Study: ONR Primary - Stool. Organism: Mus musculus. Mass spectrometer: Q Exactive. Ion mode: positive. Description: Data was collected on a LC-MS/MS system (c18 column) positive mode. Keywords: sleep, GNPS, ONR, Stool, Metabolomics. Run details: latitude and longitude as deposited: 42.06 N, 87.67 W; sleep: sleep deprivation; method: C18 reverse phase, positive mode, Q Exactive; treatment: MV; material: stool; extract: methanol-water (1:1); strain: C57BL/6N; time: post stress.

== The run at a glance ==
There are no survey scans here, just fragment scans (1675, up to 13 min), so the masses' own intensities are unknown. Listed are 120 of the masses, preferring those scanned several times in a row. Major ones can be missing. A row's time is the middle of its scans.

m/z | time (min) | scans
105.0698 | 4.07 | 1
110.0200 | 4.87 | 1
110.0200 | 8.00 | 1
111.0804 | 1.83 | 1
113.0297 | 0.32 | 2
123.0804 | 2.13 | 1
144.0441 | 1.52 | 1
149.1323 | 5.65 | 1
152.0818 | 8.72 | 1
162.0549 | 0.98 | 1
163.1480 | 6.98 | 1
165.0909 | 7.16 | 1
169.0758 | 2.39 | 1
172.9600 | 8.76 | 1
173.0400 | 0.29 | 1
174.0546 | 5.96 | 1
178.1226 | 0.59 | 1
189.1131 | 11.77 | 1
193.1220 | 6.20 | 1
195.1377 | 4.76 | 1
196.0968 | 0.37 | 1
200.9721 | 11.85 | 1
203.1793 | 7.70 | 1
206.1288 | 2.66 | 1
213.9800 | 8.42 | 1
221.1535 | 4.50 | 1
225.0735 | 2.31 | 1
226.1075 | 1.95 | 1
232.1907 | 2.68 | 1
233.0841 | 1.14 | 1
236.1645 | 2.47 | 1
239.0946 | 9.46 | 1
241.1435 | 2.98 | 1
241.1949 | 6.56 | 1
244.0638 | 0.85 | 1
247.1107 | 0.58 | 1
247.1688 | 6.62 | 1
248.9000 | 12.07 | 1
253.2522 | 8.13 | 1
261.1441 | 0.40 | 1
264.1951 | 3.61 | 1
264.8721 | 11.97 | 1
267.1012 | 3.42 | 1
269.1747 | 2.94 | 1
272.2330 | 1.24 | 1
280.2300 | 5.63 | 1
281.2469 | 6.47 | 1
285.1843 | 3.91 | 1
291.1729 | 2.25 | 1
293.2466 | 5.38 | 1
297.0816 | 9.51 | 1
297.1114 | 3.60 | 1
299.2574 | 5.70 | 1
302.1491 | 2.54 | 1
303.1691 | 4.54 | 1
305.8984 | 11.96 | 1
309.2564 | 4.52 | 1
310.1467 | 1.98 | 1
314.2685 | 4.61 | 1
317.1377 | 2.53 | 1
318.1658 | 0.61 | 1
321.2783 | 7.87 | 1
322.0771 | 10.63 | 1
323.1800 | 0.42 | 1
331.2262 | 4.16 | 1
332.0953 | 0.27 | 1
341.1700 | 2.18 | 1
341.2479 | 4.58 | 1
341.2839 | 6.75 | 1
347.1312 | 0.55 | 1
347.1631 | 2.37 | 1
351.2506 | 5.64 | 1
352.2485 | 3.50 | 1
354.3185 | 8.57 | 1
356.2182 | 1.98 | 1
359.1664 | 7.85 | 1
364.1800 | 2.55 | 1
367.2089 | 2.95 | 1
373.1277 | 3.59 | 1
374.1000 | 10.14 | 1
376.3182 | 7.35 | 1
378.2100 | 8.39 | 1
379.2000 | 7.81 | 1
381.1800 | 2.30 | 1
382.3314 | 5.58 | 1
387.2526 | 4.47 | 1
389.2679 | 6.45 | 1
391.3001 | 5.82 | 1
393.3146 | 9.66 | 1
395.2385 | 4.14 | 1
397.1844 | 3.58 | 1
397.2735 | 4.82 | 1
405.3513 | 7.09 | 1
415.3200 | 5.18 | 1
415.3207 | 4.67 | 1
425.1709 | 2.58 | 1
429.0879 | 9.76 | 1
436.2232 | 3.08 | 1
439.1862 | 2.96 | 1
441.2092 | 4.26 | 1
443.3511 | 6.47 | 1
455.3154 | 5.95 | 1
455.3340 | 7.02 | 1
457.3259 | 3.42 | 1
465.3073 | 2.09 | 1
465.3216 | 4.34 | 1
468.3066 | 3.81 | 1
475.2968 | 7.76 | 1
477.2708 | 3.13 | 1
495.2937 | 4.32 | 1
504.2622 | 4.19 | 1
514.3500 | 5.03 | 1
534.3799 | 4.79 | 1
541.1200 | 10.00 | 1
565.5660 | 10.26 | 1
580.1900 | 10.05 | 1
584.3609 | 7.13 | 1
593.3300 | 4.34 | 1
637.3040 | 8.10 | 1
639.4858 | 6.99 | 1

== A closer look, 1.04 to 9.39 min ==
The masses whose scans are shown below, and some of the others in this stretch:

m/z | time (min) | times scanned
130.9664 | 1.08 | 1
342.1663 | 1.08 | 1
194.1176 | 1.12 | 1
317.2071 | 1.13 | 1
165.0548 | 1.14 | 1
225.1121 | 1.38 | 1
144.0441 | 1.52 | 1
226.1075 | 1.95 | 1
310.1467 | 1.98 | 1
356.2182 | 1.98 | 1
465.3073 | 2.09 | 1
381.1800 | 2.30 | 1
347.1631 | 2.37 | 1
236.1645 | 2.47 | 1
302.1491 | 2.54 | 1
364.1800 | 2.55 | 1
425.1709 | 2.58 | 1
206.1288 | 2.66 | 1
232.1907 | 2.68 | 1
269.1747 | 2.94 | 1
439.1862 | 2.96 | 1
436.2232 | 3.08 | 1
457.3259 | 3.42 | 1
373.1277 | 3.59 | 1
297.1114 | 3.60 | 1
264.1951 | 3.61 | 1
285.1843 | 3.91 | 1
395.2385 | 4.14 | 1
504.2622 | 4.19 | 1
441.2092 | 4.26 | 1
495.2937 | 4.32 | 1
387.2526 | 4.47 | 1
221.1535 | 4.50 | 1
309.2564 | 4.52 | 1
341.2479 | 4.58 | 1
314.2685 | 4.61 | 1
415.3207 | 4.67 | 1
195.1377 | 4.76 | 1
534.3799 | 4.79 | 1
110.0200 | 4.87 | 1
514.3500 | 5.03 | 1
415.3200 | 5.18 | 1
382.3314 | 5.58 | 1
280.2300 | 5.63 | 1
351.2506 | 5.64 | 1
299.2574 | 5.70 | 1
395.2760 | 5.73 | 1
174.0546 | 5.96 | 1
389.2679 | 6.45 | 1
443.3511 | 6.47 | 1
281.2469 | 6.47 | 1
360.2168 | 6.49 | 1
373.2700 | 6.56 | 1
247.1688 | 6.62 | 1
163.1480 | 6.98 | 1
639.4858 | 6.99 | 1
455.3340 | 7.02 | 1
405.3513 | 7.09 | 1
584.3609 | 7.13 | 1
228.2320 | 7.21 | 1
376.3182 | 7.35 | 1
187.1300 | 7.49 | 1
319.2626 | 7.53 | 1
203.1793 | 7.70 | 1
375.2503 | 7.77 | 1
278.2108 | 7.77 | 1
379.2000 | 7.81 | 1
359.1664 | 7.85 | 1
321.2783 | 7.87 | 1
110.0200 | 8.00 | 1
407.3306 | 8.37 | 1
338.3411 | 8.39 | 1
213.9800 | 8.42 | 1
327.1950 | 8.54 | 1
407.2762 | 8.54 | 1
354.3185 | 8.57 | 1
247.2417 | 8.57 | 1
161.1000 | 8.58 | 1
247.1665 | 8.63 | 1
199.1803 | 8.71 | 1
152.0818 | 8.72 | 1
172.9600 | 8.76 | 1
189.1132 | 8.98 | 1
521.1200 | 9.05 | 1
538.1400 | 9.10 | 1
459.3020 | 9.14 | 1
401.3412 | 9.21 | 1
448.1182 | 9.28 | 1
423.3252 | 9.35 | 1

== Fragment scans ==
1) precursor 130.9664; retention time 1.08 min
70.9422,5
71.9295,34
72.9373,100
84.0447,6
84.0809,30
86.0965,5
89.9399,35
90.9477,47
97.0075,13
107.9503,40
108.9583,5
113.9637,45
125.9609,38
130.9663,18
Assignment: Reads as inorganic or metal-containing ion. Confidence 0.80.

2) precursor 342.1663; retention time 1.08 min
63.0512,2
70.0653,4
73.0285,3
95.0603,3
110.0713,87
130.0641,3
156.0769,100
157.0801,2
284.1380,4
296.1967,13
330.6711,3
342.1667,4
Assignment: Best ion formula, uncertain: C15H24N3O6+. A better scan would help confirm this. Confidence 0.70.
Annotated peaks: m/z 110.0713 C5H8N3+; m/z 156.0769 C6H10N3O2+; m/z 342.1667 precursor

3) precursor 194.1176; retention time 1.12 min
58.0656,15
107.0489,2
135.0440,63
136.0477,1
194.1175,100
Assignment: C11H16NO2+; most likely C11H16NO2 as [M]+. No structure assigned. Confidence 0.88.
Possible structures for C11H16NO2 [M]+ (probability): (4-carboxyphenyl)methyl-trimethylazanium, C[N+](C)(C)Cc1ccc(C(=O)O)cc1 50%; (3-carboxyphenyl)methyl-trimethylazanium, C[N+](C)(C)Cc1cccc(C(=O)O)c1 6%; not listed 44%
Annotated peaks: m/z 58.0656 C3H8N+; m/z 135.0440 C8H7O2+ (loss of C3H9N); m/z 194.1175 precursor

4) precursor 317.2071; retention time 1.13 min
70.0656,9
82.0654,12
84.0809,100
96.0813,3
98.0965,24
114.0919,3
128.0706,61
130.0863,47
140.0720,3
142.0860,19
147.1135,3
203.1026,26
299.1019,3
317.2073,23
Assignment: C15H29N2O5+; most likely C15H28N2O5 as [M+H]+. No structure assigned. Confidence 0.88. Class: Carboxylic acids and derivatives.
Annotated peaks: m/z 70.0656 C4H8N+; m/z 82.0654 C5H8N+; m/z 84.0809 C5H10N+; m/z 98.0965 C6H12N+; m/z 128.0706 C6H10NO2+; m/z 130.0863 C6H12NO2+; m/z 142.0860 C7H12NO2+; m/z 203.1026 C8H15N2O4+; m/z 317.2073 precursor

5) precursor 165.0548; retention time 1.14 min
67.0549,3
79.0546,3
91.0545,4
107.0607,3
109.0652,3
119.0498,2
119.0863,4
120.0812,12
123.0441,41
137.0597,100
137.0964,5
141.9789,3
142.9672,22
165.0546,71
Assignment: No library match. Ranked ion formulas (unconfirmed): C9H9O3+ 0.91. If C9H9O3+: fragments: 137.0597 C8H9O2+, 123.0441 C7H7O2+. Losses from the precursor: CO to 137.0597, C2H2O to 123.0441.

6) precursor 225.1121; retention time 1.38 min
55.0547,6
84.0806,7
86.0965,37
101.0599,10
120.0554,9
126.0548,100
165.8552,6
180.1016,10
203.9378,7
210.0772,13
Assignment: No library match. No formula scored well. Fragments with one fitting formula: 120.0554 C6H6N3+, 101.0599 C5H9O2+, 86.0965 C5H12N+, 84.0806 C5H10N+, 55.0547 C4H7+. Commonly read as 86.0965 (leucine or isoleucine immonium), though other structures fit.

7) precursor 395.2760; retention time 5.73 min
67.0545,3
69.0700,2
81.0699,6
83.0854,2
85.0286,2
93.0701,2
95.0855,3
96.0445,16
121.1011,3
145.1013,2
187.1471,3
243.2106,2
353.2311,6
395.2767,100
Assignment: Best ion formula, uncertain: C21H40NaO5+. This ion alone may not settle the call. Confidence 0.71.
Annotated peaks: m/z 67.0545 C5H7+; m/z 69.0700 C5H9+; m/z 81.0699 C6H9+; m/z 83.0854 C6H11+; m/z 85.0286 C4H5O2+; m/z 93.0701 C7H9+; m/z 95.0855 C7H11+; m/z 121.1011 C9H13+; m/z 145.1013 C11H13+; m/z 187.1471 C14H19+; m/z 243.2106 C18H27+; m/z 353.2311 C18H34NaO5+ (loss of C3H6); m/z 395.2767 precursor

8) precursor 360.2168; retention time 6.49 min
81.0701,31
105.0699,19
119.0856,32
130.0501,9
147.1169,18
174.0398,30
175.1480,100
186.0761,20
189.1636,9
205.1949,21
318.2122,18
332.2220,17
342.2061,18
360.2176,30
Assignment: Composition C21H30NO4+; not identified further. Confidence 1.00.
Annotated peaks: m/z 81.0701 C6H9+; m/z 105.0699 C8H9+; m/z 119.0856 C9H11+; m/z 130.0501 C5H8NO3+; m/z 147.1169 C11H15+; m/z 175.1480 C13H19+; m/z 186.0761 C8H12NO4+; m/z 189.1636 C14H21+; m/z 205.1949 C15H25+; m/z 332.2220 C20H30NO3+ (loss of CO); m/z 342.2061 C21H28NO3+ (loss of H2O); m/z 360.2176 precursor

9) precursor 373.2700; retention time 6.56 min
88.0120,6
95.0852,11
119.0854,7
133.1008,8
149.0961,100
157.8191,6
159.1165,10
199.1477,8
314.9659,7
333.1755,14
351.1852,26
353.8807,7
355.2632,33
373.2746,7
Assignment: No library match. No formula scored well. Fragments with one fitting formula: 159.1165 C12H15+, 149.0961 C10H13O+, 133.1008 C10H13+, 119.0854 C9H11+, 95.0852 C7H11+.

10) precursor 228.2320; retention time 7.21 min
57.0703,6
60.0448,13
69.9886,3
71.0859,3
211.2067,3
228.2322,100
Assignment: C14H30NO+; most likely C14H29NO as [M+H]+. No structure assigned. Confidence 0.77.
Possible structures for C14H29NO [M+H]+ (probability): Tetradecanamide, CCCCCCCCCCCCCC(N)=O 27%; N-dodecylacetamide, CCCCCCCCCCCCNC(C)=O 5%; not listed 68%
Annotated peaks: m/z 57.0703 C4H9+; m/z 60.0448 C2H6NO+; m/z 71.0859 C5H11+; m/z 228.2322 precursor

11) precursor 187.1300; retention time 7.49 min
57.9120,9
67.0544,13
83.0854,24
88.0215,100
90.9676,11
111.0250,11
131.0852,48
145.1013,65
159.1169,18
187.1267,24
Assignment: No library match. No formula scored well.

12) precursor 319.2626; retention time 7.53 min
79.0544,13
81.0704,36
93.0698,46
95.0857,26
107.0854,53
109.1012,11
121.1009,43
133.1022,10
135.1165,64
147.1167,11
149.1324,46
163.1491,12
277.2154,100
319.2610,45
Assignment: Composition C21H35O2+; not identified further. Confidence 0.98.
Annotated peaks: m/z 79.0544 C6H7+; m/z 81.0704 C6H9+; m/z 93.0698 C7H9+; m/z 95.0857 C7H11+; m/z 107.0854 C8H11+; m/z 109.1012 C8H13+; m/z 121.1009 C9H13+; m/z 135.1165 C10H15+; m/z 147.1167 C11H15+; m/z 149.1324 C11H17+; m/z 277.2154 C18H29O2+ (loss of C3H6); m/z 319.2610 precursor

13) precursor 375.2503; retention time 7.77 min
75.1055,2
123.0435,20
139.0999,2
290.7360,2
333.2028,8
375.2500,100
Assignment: Best ion formula, uncertain: C21H36NaO4+. Confidence 0.89.
Possible structures for C21H36O4 [M+Na]+ (probability): 2-[2-[2-(4-nonylphenoxy)ethoxy]ethoxy]ethanol, CCCCCCCCCc1ccc(OCCOCCOCCO)cc1 11%; C=C(C)C(=O)OC(OC(=O)C(=C)CC)(C(CC)CCCC)C(C)(C)C 3%; not listed 86%
Annotated peaks: m/z 123.0435 C7H7O2+; m/z 333.2028 C18H30NaO4+ (loss of C3H6); m/z 375.2500 precursor

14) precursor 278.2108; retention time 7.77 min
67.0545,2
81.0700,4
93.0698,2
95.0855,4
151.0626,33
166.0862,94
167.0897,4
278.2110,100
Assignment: Best structure, with high confidence: 2-Ethylhexyl 4-(dimethylamino)benzoate, CCCCC(CC)COC(=O)c1ccc(N(C)C)cc1 (C17H27NO2, [M+H]+). Confidence 0.95. Class: Benzene and substituted derivatives.
Possible structures for C17H27NO2 [M+H]+ (probability): 2-Ethylhexyl 4-(dimethylamino)benzoate, CCCCC(CC)COC(=O)c1ccc(N(C)C)cc1 95%; not listed 5%
Annotated peaks: m/z 81.0700 C6H9+; m/z 151.0626 C8H9NO2+•; m/z 166.0862 C9H12NO2+ from *OC(=O)c1ccc(N(C)C)cc1; m/z 278.2110 precursor

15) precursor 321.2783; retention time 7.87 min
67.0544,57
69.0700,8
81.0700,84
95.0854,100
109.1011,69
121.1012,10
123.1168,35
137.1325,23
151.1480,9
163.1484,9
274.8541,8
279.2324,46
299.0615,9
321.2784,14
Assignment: Tentatively the lipid FA 20:2;O methyl ester (C21H38O3, [M+H-H2O]+). Confidence 0.81.
Annotated peaks: m/z 67.0544 C5H7+; m/z 69.0700 C5H9+; m/z 81.0700 C6H9+; m/z 95.0854 C7H11+; m/z 109.1011 C8H13+; m/z 121.1012 C9H13+; m/z 123.1168 C9H15+; m/z 137.1325 C10H17+; m/z 151.1480 C11H19+; m/z 163.1484 C12H19+; m/z 279.2324 C18H31O2+ (loss of C3H6); m/z 321.2784 precursor

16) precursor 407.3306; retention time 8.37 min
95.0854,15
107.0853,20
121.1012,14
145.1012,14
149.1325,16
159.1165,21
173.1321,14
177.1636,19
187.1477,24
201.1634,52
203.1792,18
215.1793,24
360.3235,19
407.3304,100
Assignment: Composition C29H43O+; not identified further. Confidence 0.97.
Annotated peaks: m/z 95.0854 C7H11+; m/z 107.0853 C8H11+; m/z 121.1012 C9H13+; m/z 145.1012 C11H13+; m/z 149.1325 C11H17+; m/z 159.1165 C12H15+; m/z 173.1321 C13H17+; m/z 177.1636 C13H21+; m/z 187.1477 C14H19+; m/z 201.1634 C15H21+; m/z 203.1792 C15H23+; m/z 215.1793 C16H23+; m/z 407.3304 precursor

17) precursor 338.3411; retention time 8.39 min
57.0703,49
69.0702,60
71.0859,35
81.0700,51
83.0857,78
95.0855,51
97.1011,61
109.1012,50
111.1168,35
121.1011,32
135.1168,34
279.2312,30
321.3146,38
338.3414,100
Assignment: Lipid FA 22:1 amide (C22H43NO, [M+H]+), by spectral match. The chain is known only by its carbons and double bonds.
Annotated peaks: m/z 57.0703 C4H9+; m/z 69.0702 C5H9+; m/z 71.0859 C5H11+; m/z 81.0700 C6H9+; m/z 83.0857 C6H11+; m/z 95.0855 C7H11+; m/z 97.1011 C7H13+; m/z 109.1012 C8H13+; m/z 111.1168 C8H15+; m/z 121.1011 C9H13+; m/z 135.1168 C10H15+; m/z 321.3146 C22H41O+ (loss of NH3); m/z 338.3414 precursor

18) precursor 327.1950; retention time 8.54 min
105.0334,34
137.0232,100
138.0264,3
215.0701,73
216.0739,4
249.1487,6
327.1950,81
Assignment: Composition C21H27O3+; not identified further. Confidence 1.00. Class: Benzene and substituted derivatives.
Annotated peaks: m/z 105.0334 C7H5O+; m/z 137.0232 C7H5O3+; m/z 215.0701 C13H11O3+; m/z 249.1487 C15H21O3+ (loss of C6H6); m/z 327.1950 precursor

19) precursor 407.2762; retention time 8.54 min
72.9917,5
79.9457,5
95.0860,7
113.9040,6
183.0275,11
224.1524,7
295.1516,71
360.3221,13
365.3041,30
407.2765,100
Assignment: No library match. No formula scored well. Fragments with one fitting formula: 95.0860 C7H11+, 72.9917 C2HO3+.

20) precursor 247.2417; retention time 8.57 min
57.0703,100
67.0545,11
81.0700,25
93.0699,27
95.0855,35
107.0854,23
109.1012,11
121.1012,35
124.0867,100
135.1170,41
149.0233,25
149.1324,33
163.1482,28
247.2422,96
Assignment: Composition C18H31+; not identified further. Confidence 1.00.
Possible structures (probability): octadeca-7,9,12-trien-6-ol, CCCCCC=CCC=CC=CC(O)CCCCC as [M+H-H2O]+ 16%; octadeca-9,12,15-trien-8-ol, CCC=CCC=CCC=CC(O)CCCCCCC as [M+H-H2O]+ 8%; octadeca-3,6,9,12-tetraene, CCC=CCC=CCC=CCC=CCCCCC as [M+H]+ 6%; not listed 70%
Annotated peaks: m/z 57.0703 C4H9+; m/z 67.0545 C5H7+; m/z 81.0700 C6H9+; m/z 93.0699 C7H9+; m/z 95.0855 C7H11+; m/z 107.0854 C8H11+; m/z 109.1012 C8H13+; m/z 121.1012 C9H13+; m/z 135.1170 C10H15+; m/z 149.1324 C11H17+ (loss of C7H14); m/z 163.1482 C12H19+ (loss of C6H12); m/z 247.2422 precursor

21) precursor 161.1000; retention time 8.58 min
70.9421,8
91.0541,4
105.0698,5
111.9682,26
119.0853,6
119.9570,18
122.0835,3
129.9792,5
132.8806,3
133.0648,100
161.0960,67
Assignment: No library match. No formula scored well.

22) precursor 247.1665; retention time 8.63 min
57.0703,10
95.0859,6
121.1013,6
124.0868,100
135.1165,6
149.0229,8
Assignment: Composition C12H19N6+; not identified further. Confidence 0.98.
Annotated peaks: m/z 57.0703 C4H9+; m/z 95.0859 C7H11+; m/z 124.0868 C6H10N3+

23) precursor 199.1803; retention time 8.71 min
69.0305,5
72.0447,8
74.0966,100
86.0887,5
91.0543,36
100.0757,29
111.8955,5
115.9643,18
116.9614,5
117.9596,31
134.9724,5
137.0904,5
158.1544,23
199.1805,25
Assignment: C11H23N2O+; most likely C11H22N2O as [M+H]+. No structure assigned. Confidence 0.93. Class: Organic carbonic acids and derivatives.
Possible structures for C11H22N2O [M+H]+ (probability): 3-cyclohexyl-1,1-diethylurea, CCN(CC)C(=O)NC1CCCCC1 38%; not listed 62%
Annotated peaks: m/z 72.0447 C3H6NO+; m/z 74.0966 C4H12N+; m/z 91.0543 C7H7+; m/z 100.0757 C5H10NO+ (loss of C6H13N); m/z 158.1544 C9H20NO+ (loss of C2H3N); m/z 199.1805 precursor

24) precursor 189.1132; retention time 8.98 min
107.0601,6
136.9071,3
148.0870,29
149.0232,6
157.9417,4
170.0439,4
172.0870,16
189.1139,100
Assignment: Composition C10H13N4+; not identified further. Confidence 1.00.
Annotated peaks: m/z 107.0601 C6H7N2+ (loss of C4H6N2); m/z 148.0870 C8H10N3+ (loss of C2H3N); m/z 172.0870 C10H10N3+ (loss of NH3); m/z 189.1139 precursor

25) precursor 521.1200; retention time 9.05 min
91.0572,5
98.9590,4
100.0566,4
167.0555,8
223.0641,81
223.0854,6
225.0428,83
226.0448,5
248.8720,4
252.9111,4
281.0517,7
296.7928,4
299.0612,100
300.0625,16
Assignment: Reads as siloxane background ion. Confidence 0.95.

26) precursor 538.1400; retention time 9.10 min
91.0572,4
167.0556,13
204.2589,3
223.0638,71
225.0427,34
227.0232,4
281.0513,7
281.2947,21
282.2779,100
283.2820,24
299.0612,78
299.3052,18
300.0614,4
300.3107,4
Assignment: Reads as siloxane background ion. Confidence 0.95.

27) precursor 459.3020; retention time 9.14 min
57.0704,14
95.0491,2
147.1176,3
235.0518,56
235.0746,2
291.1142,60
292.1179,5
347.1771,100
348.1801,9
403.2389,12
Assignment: C28H44O3P+; most likely C28H43O3P as [M+H]+. No structure assigned. Confidence 0.91.
Possible structures for C28H43O3P [M+H]+ (probability): bis(2,4-ditert-butylphenyl) hydrogen phosphite, CC(C)(C)c1ccc(OP(O)Oc2ccc(C(C)(C)C)cc2C(C)(C)C)c(C(C)(C)C)c1 49%; bis(3,5-ditert-butylphenyl) hydrogen phosphite, CC(C)(C)c1cc(OP(O)Oc2cc(C(C)(C)C)cc(C(C)(C)C)c2)cc(C(C)(C)C)c1 3%; bis(3,4-ditert-butylphenyl) hydrogen phosphite, CC(C)(C)c1ccc(OP(O)Oc2ccc(C(C)(C)C)c(C(C)(C)C)c2)cc1C(C)(C)C 3%; not listed 45%
Annotated peaks: m/z 57.0704 C4H9+; m/z 235.0518 C12H12O3P+; m/z 291.1142 C16H20O3P+; m/z 347.1771 C20H28O3P+; m/z 403.2389 C24H36O3P+ (loss of C4H8)

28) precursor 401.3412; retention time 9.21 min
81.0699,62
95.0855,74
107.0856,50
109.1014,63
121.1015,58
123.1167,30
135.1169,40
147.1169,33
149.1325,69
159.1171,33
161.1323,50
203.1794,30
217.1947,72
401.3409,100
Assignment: Composition C27H45O2+; not identified further. Confidence 1.00.
Annotated peaks: m/z 81.0699 C6H9+; m/z 95.0855 C7H11+; m/z 107.0856 C8H11+; m/z 109.1014 C8H13+; m/z 121.1015 C9H13+; m/z 123.1167 C9H15+; m/z 135.1169 C10H15+; m/z 147.1169 C11H15+; m/z 149.1325 C11H17+; m/z 159.1171 C12H15+; m/z 161.1323 C12H17+; m/z 203.1794 C15H23+; m/z 217.1947 C16H25+; m/z 401.3409 precursor

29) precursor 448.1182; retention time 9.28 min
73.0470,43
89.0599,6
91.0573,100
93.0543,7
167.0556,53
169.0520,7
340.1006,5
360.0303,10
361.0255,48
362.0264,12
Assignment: Reads as metal adduct ion. Confidence 0.54.

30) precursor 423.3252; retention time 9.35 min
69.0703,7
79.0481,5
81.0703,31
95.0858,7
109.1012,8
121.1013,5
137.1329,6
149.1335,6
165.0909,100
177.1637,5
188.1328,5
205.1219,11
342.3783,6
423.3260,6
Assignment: Composition C29H43O2+; not identified further. Confidence 1.00.
Possible structures (probability): CC(C)=CCCC(C)=CC=CC(C)=CCCC1(C)CCc2c(C)c(O)c(C)c(C)c2O1 as [M+H]+ 22%; Vatiquinone, CC(C)=CCCC(C)=CCCC(C)=CCCC(C)(O)CCC1=C(C)C(=O)C(C)=C(C)C1=O as [M+H-H2O]+ 21%; not listed 57%
Annotated peaks: m/z 69.0703 C5H9+; m/z 81.0703 C6H9+; m/z 95.0858 C7H11+; m/z 109.1012 C8H13+; m/z 121.1013 C9H13+; m/z 137.1329 C10H17+; m/z 165.0909 C10H13O2+; m/z 177.1637 C13H21+; m/z 205.1219 C13H17O2+; m/z 423.3260 precursor

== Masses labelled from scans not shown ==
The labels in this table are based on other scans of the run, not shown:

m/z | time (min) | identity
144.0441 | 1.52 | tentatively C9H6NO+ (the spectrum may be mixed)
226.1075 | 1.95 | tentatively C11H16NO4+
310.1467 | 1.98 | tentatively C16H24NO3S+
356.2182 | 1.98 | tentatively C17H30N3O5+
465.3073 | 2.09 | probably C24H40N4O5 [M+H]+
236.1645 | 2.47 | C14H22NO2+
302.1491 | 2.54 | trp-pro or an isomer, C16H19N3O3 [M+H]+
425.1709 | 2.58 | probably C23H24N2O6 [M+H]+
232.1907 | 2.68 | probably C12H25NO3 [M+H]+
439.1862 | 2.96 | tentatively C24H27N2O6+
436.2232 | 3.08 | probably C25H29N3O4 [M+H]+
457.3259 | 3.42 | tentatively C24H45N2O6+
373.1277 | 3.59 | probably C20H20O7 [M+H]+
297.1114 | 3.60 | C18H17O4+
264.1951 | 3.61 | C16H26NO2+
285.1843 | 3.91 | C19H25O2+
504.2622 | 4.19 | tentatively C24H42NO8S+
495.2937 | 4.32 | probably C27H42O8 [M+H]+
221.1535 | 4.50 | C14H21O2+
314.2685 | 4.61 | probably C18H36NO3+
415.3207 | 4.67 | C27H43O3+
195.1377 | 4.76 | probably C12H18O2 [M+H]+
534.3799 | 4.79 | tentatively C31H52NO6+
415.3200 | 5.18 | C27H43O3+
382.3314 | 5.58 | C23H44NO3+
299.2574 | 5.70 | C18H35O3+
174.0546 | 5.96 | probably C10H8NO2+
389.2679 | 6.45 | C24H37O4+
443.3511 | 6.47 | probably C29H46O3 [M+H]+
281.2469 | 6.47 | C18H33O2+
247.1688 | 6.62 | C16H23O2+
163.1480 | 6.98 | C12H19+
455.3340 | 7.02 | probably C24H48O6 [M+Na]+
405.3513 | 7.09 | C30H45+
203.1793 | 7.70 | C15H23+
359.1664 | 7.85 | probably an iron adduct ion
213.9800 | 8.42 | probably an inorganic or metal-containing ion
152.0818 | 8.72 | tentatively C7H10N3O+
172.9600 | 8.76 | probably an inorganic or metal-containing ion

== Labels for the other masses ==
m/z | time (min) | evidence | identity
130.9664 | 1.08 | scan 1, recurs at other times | probably an inorganic or metal-containing ion (perhaps background, or a peak's tail)
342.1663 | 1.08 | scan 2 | tentatively C15H24N3O6+
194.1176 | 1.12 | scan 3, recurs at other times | probably C11H16NO2 [M]+ (perhaps background, or a peak's tail)
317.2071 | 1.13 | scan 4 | probably C15H28N2O5 [M+H]+
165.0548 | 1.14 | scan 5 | unassigned
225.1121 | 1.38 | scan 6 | unassigned
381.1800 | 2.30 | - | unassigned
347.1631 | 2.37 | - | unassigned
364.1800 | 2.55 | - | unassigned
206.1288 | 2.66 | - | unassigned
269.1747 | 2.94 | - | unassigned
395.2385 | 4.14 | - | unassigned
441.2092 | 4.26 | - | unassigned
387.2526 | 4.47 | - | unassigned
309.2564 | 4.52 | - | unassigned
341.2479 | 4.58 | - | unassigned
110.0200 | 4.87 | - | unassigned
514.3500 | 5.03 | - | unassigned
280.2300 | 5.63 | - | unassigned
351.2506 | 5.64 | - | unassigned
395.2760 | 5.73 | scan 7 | tentatively C21H40NaO5+
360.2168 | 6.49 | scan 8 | C21H30NO4+
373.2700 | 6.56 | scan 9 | unassigned
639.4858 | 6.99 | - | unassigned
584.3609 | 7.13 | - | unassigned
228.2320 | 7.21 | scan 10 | probably C14H29NO [M+H]+
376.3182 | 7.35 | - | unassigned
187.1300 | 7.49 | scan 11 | unassigned
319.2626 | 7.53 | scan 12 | C21H35O2+
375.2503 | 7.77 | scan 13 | tentatively C21H36NaO4+
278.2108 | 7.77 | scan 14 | 2-Ethylhexyl 4-(dimethylamino)benzoate, C17H27NO2 [M+H]+
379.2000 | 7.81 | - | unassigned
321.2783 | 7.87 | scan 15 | tentatively FA 20:2;O methyl ester, C21H38O3 [M+H-H2O]+
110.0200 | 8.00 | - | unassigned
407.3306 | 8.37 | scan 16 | C29H43O+
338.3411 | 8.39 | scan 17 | putatively FA 22:1 amide, C22H43NO [M+H]+, usually a lab contaminant
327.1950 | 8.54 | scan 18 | C21H27O3+
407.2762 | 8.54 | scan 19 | unassigned
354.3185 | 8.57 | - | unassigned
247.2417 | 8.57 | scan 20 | C18H31+
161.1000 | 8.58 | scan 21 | unassigned
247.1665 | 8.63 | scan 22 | C12H19N6+
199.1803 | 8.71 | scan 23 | probably C11H22N2O [M+H]+
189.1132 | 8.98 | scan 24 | C10H13N4+
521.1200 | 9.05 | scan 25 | probably a siloxane background ion
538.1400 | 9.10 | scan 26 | probably a siloxane background ion
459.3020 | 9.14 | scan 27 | probably C28H43O3P [M+H]+
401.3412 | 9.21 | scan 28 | C27H45O2+
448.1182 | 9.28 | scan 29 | probably a metal adduct ion
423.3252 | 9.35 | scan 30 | C29H43O2+